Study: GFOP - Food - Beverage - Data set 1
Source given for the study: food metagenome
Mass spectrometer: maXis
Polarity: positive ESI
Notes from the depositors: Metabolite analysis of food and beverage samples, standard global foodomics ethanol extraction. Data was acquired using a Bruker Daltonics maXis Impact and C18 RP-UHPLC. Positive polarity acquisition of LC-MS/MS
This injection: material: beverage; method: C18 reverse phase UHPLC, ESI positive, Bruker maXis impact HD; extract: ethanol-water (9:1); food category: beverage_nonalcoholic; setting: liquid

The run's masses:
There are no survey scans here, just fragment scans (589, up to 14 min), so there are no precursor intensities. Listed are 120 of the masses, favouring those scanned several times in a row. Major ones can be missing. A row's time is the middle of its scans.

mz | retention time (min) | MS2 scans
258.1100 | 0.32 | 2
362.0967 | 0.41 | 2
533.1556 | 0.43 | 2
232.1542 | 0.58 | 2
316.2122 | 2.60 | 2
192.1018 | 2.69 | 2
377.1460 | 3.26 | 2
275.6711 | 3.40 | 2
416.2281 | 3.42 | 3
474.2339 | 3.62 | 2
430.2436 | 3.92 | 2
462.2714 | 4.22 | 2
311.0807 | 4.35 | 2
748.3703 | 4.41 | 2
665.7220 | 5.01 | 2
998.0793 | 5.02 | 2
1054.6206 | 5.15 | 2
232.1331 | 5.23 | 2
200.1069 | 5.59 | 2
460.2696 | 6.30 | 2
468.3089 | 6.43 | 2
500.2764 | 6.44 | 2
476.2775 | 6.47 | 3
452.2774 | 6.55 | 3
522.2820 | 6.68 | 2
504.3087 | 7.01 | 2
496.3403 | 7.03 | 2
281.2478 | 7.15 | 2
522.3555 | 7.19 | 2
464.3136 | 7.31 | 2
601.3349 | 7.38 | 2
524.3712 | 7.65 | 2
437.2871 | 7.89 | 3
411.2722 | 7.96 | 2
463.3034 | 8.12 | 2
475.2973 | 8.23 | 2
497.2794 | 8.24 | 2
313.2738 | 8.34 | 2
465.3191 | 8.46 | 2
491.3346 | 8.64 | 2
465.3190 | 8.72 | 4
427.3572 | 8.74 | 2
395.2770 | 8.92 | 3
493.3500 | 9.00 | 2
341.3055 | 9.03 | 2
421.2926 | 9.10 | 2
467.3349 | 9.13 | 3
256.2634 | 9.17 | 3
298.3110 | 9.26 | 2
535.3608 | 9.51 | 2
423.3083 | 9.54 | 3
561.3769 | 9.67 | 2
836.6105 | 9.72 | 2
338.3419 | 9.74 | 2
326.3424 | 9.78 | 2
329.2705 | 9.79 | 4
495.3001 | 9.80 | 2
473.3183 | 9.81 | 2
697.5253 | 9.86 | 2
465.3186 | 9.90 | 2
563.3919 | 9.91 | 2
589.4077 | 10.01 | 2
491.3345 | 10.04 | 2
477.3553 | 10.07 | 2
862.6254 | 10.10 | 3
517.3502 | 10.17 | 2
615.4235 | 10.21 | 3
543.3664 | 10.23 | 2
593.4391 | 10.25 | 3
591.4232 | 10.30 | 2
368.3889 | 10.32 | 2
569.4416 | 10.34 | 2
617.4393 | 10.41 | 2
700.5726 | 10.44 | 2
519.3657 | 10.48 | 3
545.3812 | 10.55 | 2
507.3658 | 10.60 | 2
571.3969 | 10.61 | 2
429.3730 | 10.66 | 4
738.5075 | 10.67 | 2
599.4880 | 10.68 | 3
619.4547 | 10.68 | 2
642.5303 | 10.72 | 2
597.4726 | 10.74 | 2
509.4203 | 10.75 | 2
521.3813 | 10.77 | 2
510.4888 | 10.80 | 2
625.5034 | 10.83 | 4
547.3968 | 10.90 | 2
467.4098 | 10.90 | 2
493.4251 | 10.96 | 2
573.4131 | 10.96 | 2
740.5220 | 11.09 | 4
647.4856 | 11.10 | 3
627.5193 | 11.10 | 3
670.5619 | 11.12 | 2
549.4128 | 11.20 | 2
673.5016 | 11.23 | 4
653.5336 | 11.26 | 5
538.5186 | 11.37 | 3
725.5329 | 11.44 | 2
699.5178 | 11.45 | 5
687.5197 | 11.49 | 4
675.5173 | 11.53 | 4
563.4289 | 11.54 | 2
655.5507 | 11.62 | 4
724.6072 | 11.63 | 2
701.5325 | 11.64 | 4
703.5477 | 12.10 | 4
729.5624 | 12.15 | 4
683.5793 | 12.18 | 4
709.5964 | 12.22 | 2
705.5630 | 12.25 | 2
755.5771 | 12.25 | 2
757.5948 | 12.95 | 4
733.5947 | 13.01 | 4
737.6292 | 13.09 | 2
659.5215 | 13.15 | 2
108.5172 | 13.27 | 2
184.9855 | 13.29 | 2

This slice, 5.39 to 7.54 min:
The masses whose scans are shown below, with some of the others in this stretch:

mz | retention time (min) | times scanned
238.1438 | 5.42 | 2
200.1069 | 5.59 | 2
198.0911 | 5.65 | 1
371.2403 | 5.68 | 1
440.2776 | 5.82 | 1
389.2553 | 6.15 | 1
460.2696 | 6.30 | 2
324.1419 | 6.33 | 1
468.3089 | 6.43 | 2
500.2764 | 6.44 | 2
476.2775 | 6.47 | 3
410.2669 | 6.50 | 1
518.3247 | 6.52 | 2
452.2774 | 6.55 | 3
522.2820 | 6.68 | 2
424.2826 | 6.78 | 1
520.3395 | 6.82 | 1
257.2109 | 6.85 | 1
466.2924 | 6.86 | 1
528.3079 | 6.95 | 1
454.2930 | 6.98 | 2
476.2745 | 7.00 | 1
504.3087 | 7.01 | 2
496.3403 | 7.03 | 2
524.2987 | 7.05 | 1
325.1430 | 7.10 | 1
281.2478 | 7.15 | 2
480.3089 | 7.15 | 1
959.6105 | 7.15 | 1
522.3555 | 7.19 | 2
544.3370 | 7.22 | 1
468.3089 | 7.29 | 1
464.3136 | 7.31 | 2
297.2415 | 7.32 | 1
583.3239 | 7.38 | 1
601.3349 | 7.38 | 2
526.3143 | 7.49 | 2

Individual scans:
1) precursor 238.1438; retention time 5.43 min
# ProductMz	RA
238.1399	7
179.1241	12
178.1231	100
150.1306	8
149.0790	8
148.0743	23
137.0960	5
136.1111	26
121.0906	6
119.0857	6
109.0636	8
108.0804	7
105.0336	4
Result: Likely formula C13H19NO3 ([M+H]+, ion C13H20NO3+). Confidence 0.85.
Peak assignments: 178.1231 C11H16NO+; 137.0960 C9H13O+; 136.1111 C9H14N+; 119.0857 C9H11+; 109.0636 C7H9O+; 108.0804 C7H10N+; 105.0336 C7H5O+

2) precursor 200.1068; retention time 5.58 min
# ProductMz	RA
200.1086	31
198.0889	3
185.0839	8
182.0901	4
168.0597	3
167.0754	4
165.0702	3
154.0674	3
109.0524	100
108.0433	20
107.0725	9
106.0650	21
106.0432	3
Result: Tentatively 3-(4-methylanilino)phenol, Cc1ccc(Nc2cccc(O)c2)cc1 or a related isomer (C13H13NO, [M+H]+). Confidence 0.50. Class: Benzene and substituted derivatives.
Peak assignments: 200.1086 C13H14NO+ (precursor); 109.0524 C6H7NO+•; 108.0433 C6H6NO+; 106.0650 C7H8N+

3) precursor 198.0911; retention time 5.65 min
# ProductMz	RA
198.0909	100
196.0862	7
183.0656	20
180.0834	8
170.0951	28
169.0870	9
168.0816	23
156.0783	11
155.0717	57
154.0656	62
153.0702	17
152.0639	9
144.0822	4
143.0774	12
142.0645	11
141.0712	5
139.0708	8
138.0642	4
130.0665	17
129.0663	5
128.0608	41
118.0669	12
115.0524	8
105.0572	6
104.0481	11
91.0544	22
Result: Best ion formula, uncertain: C13H12NO+. The call may need more than this one scan.

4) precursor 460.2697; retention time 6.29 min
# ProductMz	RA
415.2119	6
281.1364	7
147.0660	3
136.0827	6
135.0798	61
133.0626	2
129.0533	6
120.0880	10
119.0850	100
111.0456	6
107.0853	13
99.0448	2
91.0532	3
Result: Likely formula C26H34O6 ([M+NH4]+, ion C26H38NO6+). This scan alone may not settle the call. Confidence 0.87.
Peak assignments: 415.2119 C24H31O6+; 135.0798 C9H11O+; 119.0850 C9H11+; 107.0853 C8H11+

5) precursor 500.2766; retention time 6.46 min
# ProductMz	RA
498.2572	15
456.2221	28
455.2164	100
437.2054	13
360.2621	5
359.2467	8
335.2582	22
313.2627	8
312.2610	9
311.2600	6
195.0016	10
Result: Composition C28H34N7O2+; not identified further.

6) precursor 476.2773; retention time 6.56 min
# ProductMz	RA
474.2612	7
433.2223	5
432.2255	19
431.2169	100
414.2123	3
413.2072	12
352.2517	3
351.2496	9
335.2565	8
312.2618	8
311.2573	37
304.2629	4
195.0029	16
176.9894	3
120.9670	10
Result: Composition C23H43NO7P+; not identified further. This scan alone may not settle the call.

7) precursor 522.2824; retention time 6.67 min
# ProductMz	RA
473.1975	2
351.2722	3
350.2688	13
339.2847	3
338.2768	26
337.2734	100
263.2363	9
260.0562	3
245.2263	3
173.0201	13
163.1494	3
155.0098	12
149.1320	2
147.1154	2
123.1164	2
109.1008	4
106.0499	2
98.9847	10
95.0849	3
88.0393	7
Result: Probably LPS 18:2, C24H44NO9P, as [M+H]+. Confidence 0.72.
Peak assignments: 350.2688 C21H36NO3+; 337.2734 C21H37O3+; 263.2363 C18H31O+; 173.0201 C3H10O6P+; 155.0098 C3H8O5P+; 98.9847 H4O4P+; 88.0393 C3H6NO2+

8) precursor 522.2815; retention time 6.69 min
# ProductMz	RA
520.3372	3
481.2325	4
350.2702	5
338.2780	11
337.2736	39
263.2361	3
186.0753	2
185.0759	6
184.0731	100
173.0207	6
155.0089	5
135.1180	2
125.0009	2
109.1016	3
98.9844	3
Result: Tentatively the lipid LPS 18:2 (C24H44NO9P, [M+H]+). Confidence 0.65.
Peak assignments: 337.2736 C21H37O3+; 184.0731 C5H15NO4P+; 173.0207 C3H10O6P+

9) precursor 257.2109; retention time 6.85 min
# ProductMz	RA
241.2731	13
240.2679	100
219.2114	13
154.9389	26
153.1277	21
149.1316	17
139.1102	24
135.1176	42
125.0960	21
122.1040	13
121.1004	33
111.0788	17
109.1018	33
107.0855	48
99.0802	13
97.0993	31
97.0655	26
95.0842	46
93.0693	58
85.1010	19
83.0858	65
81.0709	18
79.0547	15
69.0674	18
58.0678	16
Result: Likely formula C15H28O3 ([M+H]+, ion C15H29O3+).

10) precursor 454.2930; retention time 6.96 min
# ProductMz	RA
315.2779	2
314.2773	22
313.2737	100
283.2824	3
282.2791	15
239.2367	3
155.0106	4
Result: Lipid: LPE 16:0 (C21H44NO7P, [M+H]+).
Peak assignments: 313.2737 C19H37O3+; 282.2791 C18H36NO+

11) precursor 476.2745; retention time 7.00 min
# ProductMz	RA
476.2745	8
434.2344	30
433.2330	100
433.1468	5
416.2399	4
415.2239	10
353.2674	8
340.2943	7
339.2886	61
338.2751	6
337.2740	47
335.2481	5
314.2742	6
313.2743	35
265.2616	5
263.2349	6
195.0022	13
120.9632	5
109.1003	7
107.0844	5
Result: Comes out with scan 10, and together they fit one molecule, C21H44NO7P, as [M+H]+ there and [M+Na]+ here. Tentatively the lipid LPE 16:0 (C21H44NO7P, [M+Na]+). Confidence 0.64.
Peak assignments: 476.2745 C21H44NNaO7P+ (precursor); 433.2330 C19H39NaO7P+; 313.2743 C19H37O3+; 263.2349 C16H32NaO+; 195.0022 C3H9NaO6P+; 109.1003 C8H13+; 107.0844 C8H11+

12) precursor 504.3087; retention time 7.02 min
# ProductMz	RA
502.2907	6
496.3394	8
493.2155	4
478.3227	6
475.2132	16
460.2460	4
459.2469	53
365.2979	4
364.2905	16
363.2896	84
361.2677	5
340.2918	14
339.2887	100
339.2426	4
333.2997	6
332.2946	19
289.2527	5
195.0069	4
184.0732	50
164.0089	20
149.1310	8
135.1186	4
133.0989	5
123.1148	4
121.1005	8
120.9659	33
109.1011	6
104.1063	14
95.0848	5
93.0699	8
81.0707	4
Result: Best ion formula, uncertain: C25H47NO7P+. Confidence 0.66.
Peak assignments: 460.2460 C22H39NO7P+; 363.2896 C23H39O3+; 339.2887 C21H39O3+; 332.2946 C22H38NO+; 289.2527 C20H33O+; 184.0732 C5H15NO4P+; 121.1005 C9H13+; 109.1011 C8H13+; 104.1063 C5H14NO+; 95.0848 C7H11+; 93.0699 C7H9+

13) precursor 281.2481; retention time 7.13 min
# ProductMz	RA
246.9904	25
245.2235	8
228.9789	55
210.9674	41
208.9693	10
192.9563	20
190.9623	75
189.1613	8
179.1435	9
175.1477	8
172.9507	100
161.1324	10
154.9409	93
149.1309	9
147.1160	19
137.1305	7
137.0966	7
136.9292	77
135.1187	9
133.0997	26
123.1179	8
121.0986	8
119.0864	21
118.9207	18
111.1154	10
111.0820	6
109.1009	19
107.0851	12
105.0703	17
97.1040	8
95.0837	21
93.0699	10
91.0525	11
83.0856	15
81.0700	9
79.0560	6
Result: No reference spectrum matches. Formula: undetermined. By mass alone: 109.1009 C8H13+, 107.0851 C8H11+, 93.0699 C7H9+, 83.0856 C6H11+, 81.0700 C6H9+.

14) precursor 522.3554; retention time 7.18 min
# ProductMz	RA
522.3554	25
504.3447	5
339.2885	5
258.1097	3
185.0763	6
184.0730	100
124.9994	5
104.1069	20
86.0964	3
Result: [M+H]+ of LPC 18:1, C26H52NO7P (rule-based lipid annotation).
Peak assignments: 522.3554 C26H53NO7P+ (precursor); 504.3447 C26H51NO6P+; 339.2885 C21H39O3+; 184.0730 C5H15NO4P+; 124.9994 C2H6O4P+; 104.1069 C5H14NO+

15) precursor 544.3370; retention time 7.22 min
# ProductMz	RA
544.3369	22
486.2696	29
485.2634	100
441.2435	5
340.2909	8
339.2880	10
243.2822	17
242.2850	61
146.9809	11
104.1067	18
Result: Comes out with scan 14, and the two masses fit one molecule, C26H52NO7P, as [M+H]+ there and [M+Na]+ here. That would make the ion C26H52NNaO7P+.
Peak assignments: 544.3369 C26H52NNaO7P+ (precursor); 485.2634 C23H43NaO7P+; 339.2880 C21H39O3+; 146.9809 C2H5NaO4P+; 104.1067 C5H14NO+

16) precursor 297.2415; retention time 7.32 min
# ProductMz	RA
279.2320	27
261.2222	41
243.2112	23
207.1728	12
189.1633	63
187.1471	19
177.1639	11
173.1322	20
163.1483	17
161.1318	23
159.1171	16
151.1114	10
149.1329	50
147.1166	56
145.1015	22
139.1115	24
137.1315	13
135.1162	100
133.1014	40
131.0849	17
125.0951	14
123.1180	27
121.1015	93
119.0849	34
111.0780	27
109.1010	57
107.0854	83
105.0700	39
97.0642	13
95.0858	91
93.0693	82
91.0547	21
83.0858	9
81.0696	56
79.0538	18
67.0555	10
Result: Tentatively the lipid FA 18:2;O (C18H32O3, [M+H]+). Confidence 0.54.
Peak assignments: 279.2320 C18H31O2+; 243.2112 C18H27+; 177.1639 C13H21+; 163.1483 C12H19+; 161.1318 C12H17+; 159.1171 C12H15+; 151.1114 C10H15O+; 149.1329 C11H17+; 147.1166 C11H15+; 145.1015 C11H13+; 139.1115 C9H15O+; 137.1315 C10H17+; 135.1162 C10H15+; 133.1014 C10H13+; 131.0849 C10H11+; 125.0951 C8H13O+; 121.1015 C9H13+; 119.0849 C9H11+; 109.1010 C8H13+; 107.0854 C8H11+; 105.0700 C8H9+; 97.0642 C6H9O+; 95.0858 C7H11+; 93.0693 C7H9+; 91.0547 C7H7+; 83.0858 C6H11+; 81.0696 C6H9+; 79.0538 C6H7+

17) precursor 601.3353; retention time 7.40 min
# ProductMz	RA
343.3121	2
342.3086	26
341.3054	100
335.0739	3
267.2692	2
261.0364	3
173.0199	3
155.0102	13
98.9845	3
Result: Probably LPI 18:0, C27H53O12P, as [M+H]+. Confidence 0.78.
Peak assignments: 341.3054 C21H41O3+; 155.0102 C3H8O5P+

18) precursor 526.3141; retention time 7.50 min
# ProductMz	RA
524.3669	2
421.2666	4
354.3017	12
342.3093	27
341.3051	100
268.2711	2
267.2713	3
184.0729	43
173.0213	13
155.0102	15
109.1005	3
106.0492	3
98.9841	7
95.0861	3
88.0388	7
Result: Tentatively the lipid LPS 18:0 (C24H48NO9P, [M+H]+). Confidence 0.57.
Peak assignments: 341.3051 C21H41O3+; 184.0729 C5H15NO4P+; 173.0213 C3H10O6P+; 155.0102 C3H8O5P+; 98.9841 H4O4P+; 88.0388 C3H6NO2+

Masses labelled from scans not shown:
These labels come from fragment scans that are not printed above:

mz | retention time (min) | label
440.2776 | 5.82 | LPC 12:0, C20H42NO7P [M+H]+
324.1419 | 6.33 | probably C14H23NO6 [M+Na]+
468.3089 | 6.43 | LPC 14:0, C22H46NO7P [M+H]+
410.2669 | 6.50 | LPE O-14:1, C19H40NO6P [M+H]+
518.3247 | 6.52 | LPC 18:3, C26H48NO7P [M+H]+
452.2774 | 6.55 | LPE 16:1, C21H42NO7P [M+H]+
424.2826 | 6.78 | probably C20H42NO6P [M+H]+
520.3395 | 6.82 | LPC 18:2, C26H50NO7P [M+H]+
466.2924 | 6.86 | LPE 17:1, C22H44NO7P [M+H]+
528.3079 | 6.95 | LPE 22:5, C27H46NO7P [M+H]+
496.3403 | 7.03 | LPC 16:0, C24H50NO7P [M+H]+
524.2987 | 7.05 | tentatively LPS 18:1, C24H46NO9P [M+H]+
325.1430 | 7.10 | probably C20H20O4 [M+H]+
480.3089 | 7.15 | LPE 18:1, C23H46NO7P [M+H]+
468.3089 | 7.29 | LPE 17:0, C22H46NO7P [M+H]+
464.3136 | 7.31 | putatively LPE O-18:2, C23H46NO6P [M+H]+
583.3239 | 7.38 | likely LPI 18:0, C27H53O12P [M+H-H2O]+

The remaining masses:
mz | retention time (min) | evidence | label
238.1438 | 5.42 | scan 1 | probably C13H19NO3 [M+H]+
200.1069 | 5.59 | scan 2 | tentatively 3-(4-methylanilino)phenol or an isomer, C13H13NO [M+H]+
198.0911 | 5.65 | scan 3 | tentatively C13H12NO+
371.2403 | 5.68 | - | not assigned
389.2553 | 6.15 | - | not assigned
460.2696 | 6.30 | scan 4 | probably C26H34O6 [M+NH4]+
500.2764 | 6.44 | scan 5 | probably C28H34N7O2+
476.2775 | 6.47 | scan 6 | probably C23H43NO7P+
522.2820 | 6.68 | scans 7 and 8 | likely LPS 18:2, C24H44NO9P [M+H]+
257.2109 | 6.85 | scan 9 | probably C15H28O3 [M+H]+
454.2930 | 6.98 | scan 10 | LPE 16:0, C21H44NO7P [M+H]+
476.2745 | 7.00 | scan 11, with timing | probably [M+Na]+ of the molecule that gives 454.2930 (LPE 16:0)
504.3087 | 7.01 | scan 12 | tentatively C25H47NO7P+
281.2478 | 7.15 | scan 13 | not assigned
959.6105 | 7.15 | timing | probably [2M+H]+ of the molecule that gives 480.3089 (LPE 18:1)
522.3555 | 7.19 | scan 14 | LPC 18:1, C26H52NO7P [M+H]+
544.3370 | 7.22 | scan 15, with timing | probably [M+Na]+ of the molecule that gives 522.3555 (LPC 18:1)
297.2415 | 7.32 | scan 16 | tentatively FA 18:2;O, C18H32O3 [M+H]+
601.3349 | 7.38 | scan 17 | likely LPI 18:0, C27H53O12P [M+H]+
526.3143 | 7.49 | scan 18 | tentatively LPS 18:0, C24H48NO9P [M+H]+

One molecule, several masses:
- At 6.98 min, 2 masses probably come from one molecule, LPE 16:0 (C21H44NO7P): 454.2930 [M+H]+ and 476.2745 [M+Na]+.
- At 7.15 min, 2 masses probably come from one molecule, LPE 18:1 (C23H46NO7P): 480.3089 [M+H]+ and 959.6105 [2M+H]+.
- At 7.19 min, 2 masses probably come from one molecule, LPC 18:1 (C26H52NO7P): 522.3555 [M+H]+ and 544.3370 [M+Na]+.